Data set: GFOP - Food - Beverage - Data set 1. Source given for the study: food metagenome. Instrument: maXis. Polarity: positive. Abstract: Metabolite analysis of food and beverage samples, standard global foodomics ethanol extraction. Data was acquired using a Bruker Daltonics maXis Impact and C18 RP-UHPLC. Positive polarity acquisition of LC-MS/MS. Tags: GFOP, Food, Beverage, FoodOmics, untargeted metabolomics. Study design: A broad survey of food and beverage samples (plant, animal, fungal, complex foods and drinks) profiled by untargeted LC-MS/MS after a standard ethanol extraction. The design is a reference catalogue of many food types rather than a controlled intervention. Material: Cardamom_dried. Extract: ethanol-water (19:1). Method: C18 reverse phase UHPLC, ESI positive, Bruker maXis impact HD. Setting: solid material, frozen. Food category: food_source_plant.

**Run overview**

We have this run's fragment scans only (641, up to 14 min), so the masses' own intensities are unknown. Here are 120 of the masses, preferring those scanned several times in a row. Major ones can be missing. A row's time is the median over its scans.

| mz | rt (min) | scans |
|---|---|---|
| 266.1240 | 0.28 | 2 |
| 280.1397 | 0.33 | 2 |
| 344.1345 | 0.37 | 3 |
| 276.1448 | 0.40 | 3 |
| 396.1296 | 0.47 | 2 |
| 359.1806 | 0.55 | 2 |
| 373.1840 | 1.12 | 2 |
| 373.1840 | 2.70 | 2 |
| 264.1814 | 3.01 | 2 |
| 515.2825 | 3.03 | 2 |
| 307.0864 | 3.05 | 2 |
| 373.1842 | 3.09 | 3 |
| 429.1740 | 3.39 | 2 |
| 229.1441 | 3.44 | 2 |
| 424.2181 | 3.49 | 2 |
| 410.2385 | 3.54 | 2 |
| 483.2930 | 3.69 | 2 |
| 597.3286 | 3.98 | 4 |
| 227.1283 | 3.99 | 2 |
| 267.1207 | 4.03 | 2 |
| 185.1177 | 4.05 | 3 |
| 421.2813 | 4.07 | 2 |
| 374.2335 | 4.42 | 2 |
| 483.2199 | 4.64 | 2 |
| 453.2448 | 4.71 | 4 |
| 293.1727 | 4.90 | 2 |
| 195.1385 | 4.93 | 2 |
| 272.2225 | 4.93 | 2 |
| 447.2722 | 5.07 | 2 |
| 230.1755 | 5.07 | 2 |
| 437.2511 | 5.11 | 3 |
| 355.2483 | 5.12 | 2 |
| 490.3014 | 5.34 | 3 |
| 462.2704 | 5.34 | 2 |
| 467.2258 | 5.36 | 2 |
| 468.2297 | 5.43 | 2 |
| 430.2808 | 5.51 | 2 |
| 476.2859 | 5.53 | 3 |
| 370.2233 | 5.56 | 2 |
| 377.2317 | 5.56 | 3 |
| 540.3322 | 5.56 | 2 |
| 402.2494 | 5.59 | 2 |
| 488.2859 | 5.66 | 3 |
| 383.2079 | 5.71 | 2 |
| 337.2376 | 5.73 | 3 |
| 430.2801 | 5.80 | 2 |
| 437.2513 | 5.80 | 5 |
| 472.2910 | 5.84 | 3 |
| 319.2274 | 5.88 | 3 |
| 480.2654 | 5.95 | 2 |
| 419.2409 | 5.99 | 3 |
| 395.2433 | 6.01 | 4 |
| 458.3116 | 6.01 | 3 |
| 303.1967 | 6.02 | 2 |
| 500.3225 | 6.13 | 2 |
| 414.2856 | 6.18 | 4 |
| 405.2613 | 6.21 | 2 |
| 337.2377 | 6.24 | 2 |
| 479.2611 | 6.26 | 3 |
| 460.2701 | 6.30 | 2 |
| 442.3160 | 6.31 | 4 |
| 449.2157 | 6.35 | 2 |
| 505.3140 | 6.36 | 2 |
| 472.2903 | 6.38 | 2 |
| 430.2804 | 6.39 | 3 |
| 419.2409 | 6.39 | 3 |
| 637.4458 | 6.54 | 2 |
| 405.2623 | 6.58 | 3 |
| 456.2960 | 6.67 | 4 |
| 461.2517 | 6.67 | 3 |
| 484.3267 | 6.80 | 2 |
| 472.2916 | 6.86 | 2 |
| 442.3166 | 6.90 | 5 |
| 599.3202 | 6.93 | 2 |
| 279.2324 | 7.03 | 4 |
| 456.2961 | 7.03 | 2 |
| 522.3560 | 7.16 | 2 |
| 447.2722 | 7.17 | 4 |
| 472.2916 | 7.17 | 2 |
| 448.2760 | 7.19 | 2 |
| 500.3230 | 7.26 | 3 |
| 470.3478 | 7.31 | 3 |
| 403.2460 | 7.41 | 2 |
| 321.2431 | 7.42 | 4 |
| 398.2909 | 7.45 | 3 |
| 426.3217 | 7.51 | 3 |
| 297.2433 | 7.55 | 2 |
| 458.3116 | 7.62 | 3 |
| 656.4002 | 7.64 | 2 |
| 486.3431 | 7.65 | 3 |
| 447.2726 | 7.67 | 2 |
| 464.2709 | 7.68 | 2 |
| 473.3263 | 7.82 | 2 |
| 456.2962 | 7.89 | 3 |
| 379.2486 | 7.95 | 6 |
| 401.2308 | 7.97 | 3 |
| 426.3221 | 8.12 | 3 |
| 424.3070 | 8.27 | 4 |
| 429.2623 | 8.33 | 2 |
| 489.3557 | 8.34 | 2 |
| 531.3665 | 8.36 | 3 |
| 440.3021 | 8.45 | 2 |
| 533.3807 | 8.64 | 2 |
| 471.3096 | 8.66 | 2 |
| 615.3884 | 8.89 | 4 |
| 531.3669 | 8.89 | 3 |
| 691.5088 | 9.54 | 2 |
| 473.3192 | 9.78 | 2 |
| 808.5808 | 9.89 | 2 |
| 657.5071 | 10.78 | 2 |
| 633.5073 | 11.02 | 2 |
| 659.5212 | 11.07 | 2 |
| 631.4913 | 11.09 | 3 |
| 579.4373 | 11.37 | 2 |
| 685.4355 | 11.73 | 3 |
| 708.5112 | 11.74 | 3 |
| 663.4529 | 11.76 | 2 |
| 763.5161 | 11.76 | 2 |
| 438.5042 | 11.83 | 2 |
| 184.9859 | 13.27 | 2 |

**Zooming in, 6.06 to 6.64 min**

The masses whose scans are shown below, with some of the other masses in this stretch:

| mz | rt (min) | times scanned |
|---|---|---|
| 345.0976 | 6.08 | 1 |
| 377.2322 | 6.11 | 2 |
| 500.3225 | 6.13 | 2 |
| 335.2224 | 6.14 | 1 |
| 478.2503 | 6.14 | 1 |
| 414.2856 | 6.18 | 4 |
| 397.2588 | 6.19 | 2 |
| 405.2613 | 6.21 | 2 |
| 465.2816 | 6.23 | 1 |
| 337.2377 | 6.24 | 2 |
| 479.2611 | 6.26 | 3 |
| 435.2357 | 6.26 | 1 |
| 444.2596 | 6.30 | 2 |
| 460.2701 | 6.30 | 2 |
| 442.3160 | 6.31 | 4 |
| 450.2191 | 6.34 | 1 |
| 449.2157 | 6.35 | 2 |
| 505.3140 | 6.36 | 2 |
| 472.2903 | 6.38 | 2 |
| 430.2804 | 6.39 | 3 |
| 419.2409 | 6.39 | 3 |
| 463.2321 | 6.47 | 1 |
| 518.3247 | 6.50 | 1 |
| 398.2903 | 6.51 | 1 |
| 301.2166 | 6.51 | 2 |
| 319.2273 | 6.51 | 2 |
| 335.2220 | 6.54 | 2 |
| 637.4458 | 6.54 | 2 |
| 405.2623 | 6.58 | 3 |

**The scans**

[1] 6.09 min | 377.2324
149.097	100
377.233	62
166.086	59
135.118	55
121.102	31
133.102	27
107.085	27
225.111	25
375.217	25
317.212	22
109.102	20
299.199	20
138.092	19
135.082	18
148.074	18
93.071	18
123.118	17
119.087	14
Tentative composition C22H33O5+.
Assigned peaks:
377.233 C22H33O5+ precursor
317.212 C20H29O3+
149.097 C10H13O+
119.087 C9H11+
109.102 C8H13+
93.071 C7H9+

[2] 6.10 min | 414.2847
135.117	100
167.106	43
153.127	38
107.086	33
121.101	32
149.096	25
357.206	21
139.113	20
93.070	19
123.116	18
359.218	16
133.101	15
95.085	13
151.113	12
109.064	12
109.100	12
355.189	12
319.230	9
Tentative composition C22H40NO6+. Another ion of the same compound would help confirm this.
Assigned peaks:
149.096 C10H13O+
107.086 C8H11+
95.085 C7H11+
93.070 C7H9+

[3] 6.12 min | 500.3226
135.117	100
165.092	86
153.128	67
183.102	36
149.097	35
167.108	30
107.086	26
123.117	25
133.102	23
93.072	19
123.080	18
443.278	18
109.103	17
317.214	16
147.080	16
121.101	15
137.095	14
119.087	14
Ion C26H46NO8+, likely [M+NH4]+ of C26H42O8; structure open.
Assigned peaks:
183.102 C10H15O3+
167.108 C10H15O2+
165.092 C10H13O2+
149.097 C10H13O+
123.080 C8H11O+
119.087 C9H11+
107.086 C8H11+

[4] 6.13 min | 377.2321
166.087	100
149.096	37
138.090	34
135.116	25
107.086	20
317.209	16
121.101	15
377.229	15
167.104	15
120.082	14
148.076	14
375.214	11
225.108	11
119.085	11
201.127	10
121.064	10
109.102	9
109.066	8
Low-mass fragments fit 166.087 C9H12NO2+, 120.082 C8H10N+, 109.102 C8H13+, 107.086 C8H11+. Formula: undetermined. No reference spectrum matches.

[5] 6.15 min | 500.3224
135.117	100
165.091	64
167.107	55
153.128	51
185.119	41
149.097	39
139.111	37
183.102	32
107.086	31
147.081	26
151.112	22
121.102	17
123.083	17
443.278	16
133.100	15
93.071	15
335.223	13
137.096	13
Ion C26H46NO8+, likely [M+NH4]+ of C26H42O8; structure open.
Assigned peaks:
335.223 C20H31O4+
185.119 C10H17O3+
183.102 C10H15O3+
167.107 C10H15O2+
165.091 C10H13O2+
149.097 C10H13O+
147.081 C10H11O+
137.096 C9H13O+
107.086 C8H11+
93.071 C7H9+

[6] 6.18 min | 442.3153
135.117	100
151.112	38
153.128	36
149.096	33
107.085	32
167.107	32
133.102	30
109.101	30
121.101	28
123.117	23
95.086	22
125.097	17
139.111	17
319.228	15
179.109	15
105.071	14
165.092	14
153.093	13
Ion C24H44NO6+, likely [M+NH4]+ of C24H40O6; structure open.
Assigned peaks:
167.107 C10H15O2+
165.092 C10H13O2+
149.096 C10H13O+
125.097 C8H13O+
109.101 C8H13+
107.085 C8H11+
105.071 C8H9+
95.086 C7H11+

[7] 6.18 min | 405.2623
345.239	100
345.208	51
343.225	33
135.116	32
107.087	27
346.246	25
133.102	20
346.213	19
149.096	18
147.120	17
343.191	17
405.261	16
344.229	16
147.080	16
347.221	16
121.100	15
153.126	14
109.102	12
Tentative composition C22H38NaO5+.
Assigned peaks:
405.261 C22H38NaO5+ precursor
347.221 C19H32NaO4+
345.239 C20H34NaO3+
343.225 C20H32NaO3+
149.096 C10H13O+
147.080 C10H11O+
109.102 C8H13+
107.087 C8H11+

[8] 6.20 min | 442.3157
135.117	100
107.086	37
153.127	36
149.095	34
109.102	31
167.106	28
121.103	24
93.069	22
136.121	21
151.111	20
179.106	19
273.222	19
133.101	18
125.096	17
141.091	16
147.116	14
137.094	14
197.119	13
Low-mass fragments fit 141.091 C8H13O2+, 107.086 C8H11+. Formula: undetermined. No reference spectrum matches.

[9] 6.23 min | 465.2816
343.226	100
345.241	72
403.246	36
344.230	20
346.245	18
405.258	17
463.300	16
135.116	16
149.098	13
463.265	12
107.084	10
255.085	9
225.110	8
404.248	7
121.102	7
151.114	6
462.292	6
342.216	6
Ion C24H42NaO7+, likely [M+Na]+ of C24H42O7; structure open.
Assigned peaks:
403.246 C22H36NaO5+
345.241 C20H34NaO3+
343.226 C20H32NaO3+
255.085 C10H16NaO6+
225.110 C10H18NaO4+

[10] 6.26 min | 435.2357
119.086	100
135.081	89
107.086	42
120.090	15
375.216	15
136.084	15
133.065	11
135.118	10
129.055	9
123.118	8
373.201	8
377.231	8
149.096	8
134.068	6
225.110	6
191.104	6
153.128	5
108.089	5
Losses from the precursor: C2H4O2 to 375.216. Low-mass fragments fit 149.096 C10H13O+, 135.081 C9H11O+, 129.055 C6H9O3+, 119.086 C9H11+, 107.086 C8H11+. Formula: undetermined. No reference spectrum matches.

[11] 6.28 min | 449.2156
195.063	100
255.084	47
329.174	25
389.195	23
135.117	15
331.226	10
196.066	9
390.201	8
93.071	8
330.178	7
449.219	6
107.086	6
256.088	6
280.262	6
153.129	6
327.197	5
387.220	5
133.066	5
Tentative composition C22H34NaO8+.
Assigned peaks:
449.219 C22H34NaO8+ precursor
389.195 C20H30NaO6+
331.226 C19H32NaO3+
329.174 C18H26NaO4+
327.197 C21H27O3+
255.084 C10H16NaO6+
195.063 C8H12NaO4+
133.066 C9H9O+
107.086 C8H11+
93.071 C7H9+

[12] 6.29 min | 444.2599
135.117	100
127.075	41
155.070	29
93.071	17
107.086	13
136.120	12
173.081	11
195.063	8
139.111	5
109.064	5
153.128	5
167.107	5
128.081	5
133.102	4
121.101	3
Ion C22H38NO8+, likely [M+NH4]+ of C22H34O8; structure open.
Assigned peaks:
173.081 C8H13O4+
167.107 C10H15O2+
155.070 C8H11O3+
127.075 C7H11O2+
109.064 C7H9O+
107.086 C8H11+
93.071 C7H9+

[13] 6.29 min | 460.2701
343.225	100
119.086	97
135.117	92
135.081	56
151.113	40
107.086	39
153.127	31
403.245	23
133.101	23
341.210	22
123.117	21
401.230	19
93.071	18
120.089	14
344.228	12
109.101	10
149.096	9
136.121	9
Low-mass fragments fit 119.086 C9H11+, 109.101 C8H13+, 107.086 C8H11+, 93.071 C7H9+. Formula: undetermined. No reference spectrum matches.

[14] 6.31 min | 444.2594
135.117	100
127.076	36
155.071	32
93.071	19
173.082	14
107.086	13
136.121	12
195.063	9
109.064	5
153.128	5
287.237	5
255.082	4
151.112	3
Ion C22H38NO8+, likely [M+NH4]+ of C22H34O8; structure open.
Assigned peaks:
287.237 C20H31O+
173.082 C8H13O4+
155.071 C8H11O3+
127.076 C7H11O2+
109.064 C7H9O+
107.086 C8H11+
93.071 C7H9+

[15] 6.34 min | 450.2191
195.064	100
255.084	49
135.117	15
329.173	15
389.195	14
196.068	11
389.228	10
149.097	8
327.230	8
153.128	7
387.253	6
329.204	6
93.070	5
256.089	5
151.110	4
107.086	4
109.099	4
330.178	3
Low-mass fragments fit 149.097 C10H13O+, 93.070 C7H9+. Formula: undetermined. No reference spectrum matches.

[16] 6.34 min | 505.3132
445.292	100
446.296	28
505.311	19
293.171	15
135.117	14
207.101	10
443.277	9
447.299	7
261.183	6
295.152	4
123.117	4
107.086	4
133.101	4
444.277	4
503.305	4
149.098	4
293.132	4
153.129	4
Ion C27H46NaO7+, likely [M+Na]+ of C27H46O7; structure open.
Assigned peaks:
445.292 C25H42NaO5+
443.277 C25H40NaO5+
295.152 C14H24NaO5+
261.183 C15H26NaO2+
207.101 C10H16NaO3+
107.086 C8H11+

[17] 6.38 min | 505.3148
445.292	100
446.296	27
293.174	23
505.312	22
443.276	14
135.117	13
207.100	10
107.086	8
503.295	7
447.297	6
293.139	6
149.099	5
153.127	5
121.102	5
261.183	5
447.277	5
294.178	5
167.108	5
Ion C27H46NaO7+, likely [M+Na]+ of C27H46O7; structure open.
Assigned peaks:
505.312 C27H46NaO7+ precursor
445.292 C25H42NaO5+
293.139 C16H21O5+
261.183 C15H26NaO2+
207.100 C10H16NaO3+
167.108 C10H15O2+
107.086 C8H11+

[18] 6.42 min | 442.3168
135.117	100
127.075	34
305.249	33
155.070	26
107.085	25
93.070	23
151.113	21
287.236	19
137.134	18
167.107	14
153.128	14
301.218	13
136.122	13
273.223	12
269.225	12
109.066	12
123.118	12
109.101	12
Ion C24H44NO6+, likely [M+NH4]+ of C24H40O6; structure open.
Assigned peaks:
305.249 C20H33O2+
167.107 C10H15O2+
155.070 C8H11O3+
127.075 C7H11O2+
109.101 C8H13+
109.066 C7H9O+
93.070 C7H9+

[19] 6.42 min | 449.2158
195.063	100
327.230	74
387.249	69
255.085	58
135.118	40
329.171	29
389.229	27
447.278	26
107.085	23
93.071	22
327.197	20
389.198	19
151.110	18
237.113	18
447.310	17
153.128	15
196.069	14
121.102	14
Appears at about the same time as scan 12, and the two masses fit one molecule, C22H34O8, as [M+NH4]+ there and [M+Na]+ here. The ion is then C22H34NaO8+.
Assigned peaks:
389.198 C22H29O6+
327.230 C20H32NaO2+
327.197 C21H27O3+
255.085 C10H16NaO6+
237.113 C13H17O4+
195.063 C8H12NaO4+
107.085 C8H11+
93.071 C7H9+

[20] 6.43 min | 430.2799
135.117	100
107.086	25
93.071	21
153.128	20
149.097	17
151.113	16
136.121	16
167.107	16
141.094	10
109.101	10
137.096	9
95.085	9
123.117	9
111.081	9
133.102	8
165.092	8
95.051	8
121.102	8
Ion C22H40NO7+, likely [M+NH4]+ of C22H36O7; structure open.
Assigned peaks:
167.107 C10H15O2+
165.092 C10H13O2+
149.097 C10H13O+
137.096 C9H13O+
111.081 C7H11O+
109.101 C8H13+
107.086 C8H11+
95.085 C7H11+
93.071 C7H9+

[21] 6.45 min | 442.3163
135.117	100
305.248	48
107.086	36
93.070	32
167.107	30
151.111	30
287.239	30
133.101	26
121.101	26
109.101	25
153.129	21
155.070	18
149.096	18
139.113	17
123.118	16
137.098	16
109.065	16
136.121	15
Ion C24H44NO6+, likely [M+NH4]+ of C24H40O6; structure open.
Assigned peaks:
305.248 C20H33O2+
167.107 C10H15O2+
155.070 C8H11O3+
149.096 C10H13O+
139.113 C9H15O+
109.101 C8H13+
109.065 C7H9O+
107.086 C8H11+
93.070 C7H9+

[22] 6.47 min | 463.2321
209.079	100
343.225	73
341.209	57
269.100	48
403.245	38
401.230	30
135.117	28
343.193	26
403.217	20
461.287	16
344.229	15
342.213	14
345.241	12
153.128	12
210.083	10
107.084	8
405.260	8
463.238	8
Formula: undetermined. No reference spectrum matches.

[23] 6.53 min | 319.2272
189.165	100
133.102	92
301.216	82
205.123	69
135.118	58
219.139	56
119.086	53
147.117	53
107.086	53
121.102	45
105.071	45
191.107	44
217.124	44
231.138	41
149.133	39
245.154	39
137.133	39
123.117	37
The ion is C20H31O3+.
Chance of each structure for C20H30O3 [M+H]+:
hedychilactone A, C=C1C(O)CC2C(C)(C)CCCC2(C)C1CC=C1CCOC1=O: 0.07
C=C1CCC2C(C)(C)C(O)CCC2(C)C1CC=C1CCOC1=O: 0.06
C=C1CC(O)C2C(C)(C)CCCC2(C)C1CC=C1CCOC1=O: 0.04
other: 0.83
Assigned peaks:
301.216 C20H29O2+
245.154 C16H21O2+
231.138 C15H19O2+
219.139 C14H19O2+
217.124 C14H17O2+
205.123 C13H17O2+
191.107 C12H15O2+
189.165 C14H21+
149.133 C11H17+
147.117 C11H15+
137.133 C10H17+
119.086 C9H11+
107.086 C8H11+
105.071 C8H9+

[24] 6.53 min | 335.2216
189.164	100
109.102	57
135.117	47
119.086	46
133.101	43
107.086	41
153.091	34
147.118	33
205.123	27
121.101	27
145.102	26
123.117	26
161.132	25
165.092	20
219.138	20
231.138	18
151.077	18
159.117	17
Ion C20H31O4+, likely [M+H]+ of C20H30O4; structure open.
Assigned peaks:
231.138 C15H19O2+
219.138 C14H19O2+
205.123 C13H17O2+
189.164 C14H21+
165.092 C10H13O2+
161.132 C12H17+
159.117 C12H15+
153.091 C9H13O2+
151.077 C9H11O2+
147.118 C11H15+
145.102 C11H13+
119.086 C9H11+
109.102 C8H13+
107.086 C8H11+

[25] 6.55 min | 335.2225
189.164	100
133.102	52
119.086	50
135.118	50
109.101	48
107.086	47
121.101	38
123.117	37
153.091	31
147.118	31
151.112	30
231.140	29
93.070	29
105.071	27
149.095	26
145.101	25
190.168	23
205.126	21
Ion C20H31O4+, likely [M+H]+ of C20H30O4; structure open.
Assigned peaks:
189.164 C14H21+
153.091 C9H13O2+
147.118 C11H15+
145.101 C11H13+
119.086 C9H11+
109.101 C8H13+
107.086 C8H11+
105.071 C8H9+
93.070 C7H9+

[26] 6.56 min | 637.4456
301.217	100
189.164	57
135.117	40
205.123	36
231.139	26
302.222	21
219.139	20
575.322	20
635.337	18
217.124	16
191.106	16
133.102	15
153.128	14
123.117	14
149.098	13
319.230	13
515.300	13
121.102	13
The ion is C40H61O6+.
Assigned peaks:
301.217 C20H29O2+
231.139 C15H19O2+
219.139 C14H19O2+
217.124 C14H17O2+
205.123 C13H17O2+
189.164 C14H21+
149.098 C10H13O+

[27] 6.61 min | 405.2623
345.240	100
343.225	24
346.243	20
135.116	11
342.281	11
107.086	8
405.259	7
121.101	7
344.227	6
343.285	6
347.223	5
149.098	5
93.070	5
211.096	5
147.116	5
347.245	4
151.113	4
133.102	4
Ion C22H38NaO5+, likely [M+Na]+ of C22H38O5; structure open.
Assigned peaks:
405.259 C22H38NaO5+ precursor
345.240 C20H34NaO3+
343.225 C20H32NaO3+
211.096 C9H16NaO4+
107.086 C8H11+
93.070 C7H9+

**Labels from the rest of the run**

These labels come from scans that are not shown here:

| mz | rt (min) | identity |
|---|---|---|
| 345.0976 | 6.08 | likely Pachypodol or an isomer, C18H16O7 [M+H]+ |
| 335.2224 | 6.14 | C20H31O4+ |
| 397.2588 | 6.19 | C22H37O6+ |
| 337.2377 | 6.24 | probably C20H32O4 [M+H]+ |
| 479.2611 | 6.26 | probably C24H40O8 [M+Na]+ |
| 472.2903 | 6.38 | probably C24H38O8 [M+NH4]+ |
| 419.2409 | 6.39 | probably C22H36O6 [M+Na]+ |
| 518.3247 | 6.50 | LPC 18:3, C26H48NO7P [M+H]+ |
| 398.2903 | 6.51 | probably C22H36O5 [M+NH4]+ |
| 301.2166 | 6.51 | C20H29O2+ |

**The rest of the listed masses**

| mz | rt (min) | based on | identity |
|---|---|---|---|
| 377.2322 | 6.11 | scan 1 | tentatively C22H33O5+ |
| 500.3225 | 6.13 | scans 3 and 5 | probably C26H42O8 [M+NH4]+ |
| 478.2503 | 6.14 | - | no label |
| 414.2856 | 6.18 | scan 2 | tentatively C22H40NO6+ |
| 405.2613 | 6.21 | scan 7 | tentatively C22H38NaO5+ |
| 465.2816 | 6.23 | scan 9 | probably C24H42O7 [M+Na]+ |
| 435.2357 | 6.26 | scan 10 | no label |
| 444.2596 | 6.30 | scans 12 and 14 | probably C22H34O8 [M+NH4]+ |
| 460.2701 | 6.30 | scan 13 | no label |
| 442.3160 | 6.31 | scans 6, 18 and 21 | probably C24H40O6 [M+NH4]+ |
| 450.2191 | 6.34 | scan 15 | no label |
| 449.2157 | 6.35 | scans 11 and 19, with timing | probably [M+Na]+ of the molecule that gives 444.2596 (C22H34O8) |
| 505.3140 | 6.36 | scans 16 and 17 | probably C27H46O7 [M+Na]+ |
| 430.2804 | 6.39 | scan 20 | probably C22H36O7 [M+NH4]+ |
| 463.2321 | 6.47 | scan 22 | no label |
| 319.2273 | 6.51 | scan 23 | C20H31O3+ |
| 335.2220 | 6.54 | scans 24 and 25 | probably C20H30O4 [M+H]+ |
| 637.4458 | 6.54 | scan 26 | C40H61O6+ |
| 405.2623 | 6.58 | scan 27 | probably C22H38O5 [M+Na]+ |

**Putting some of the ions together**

- At 6.30 min, 2 masses probably come from one molecule, C22H34O8: 444.2596 [M+NH4]+ and 449.2157 [M+Na]+.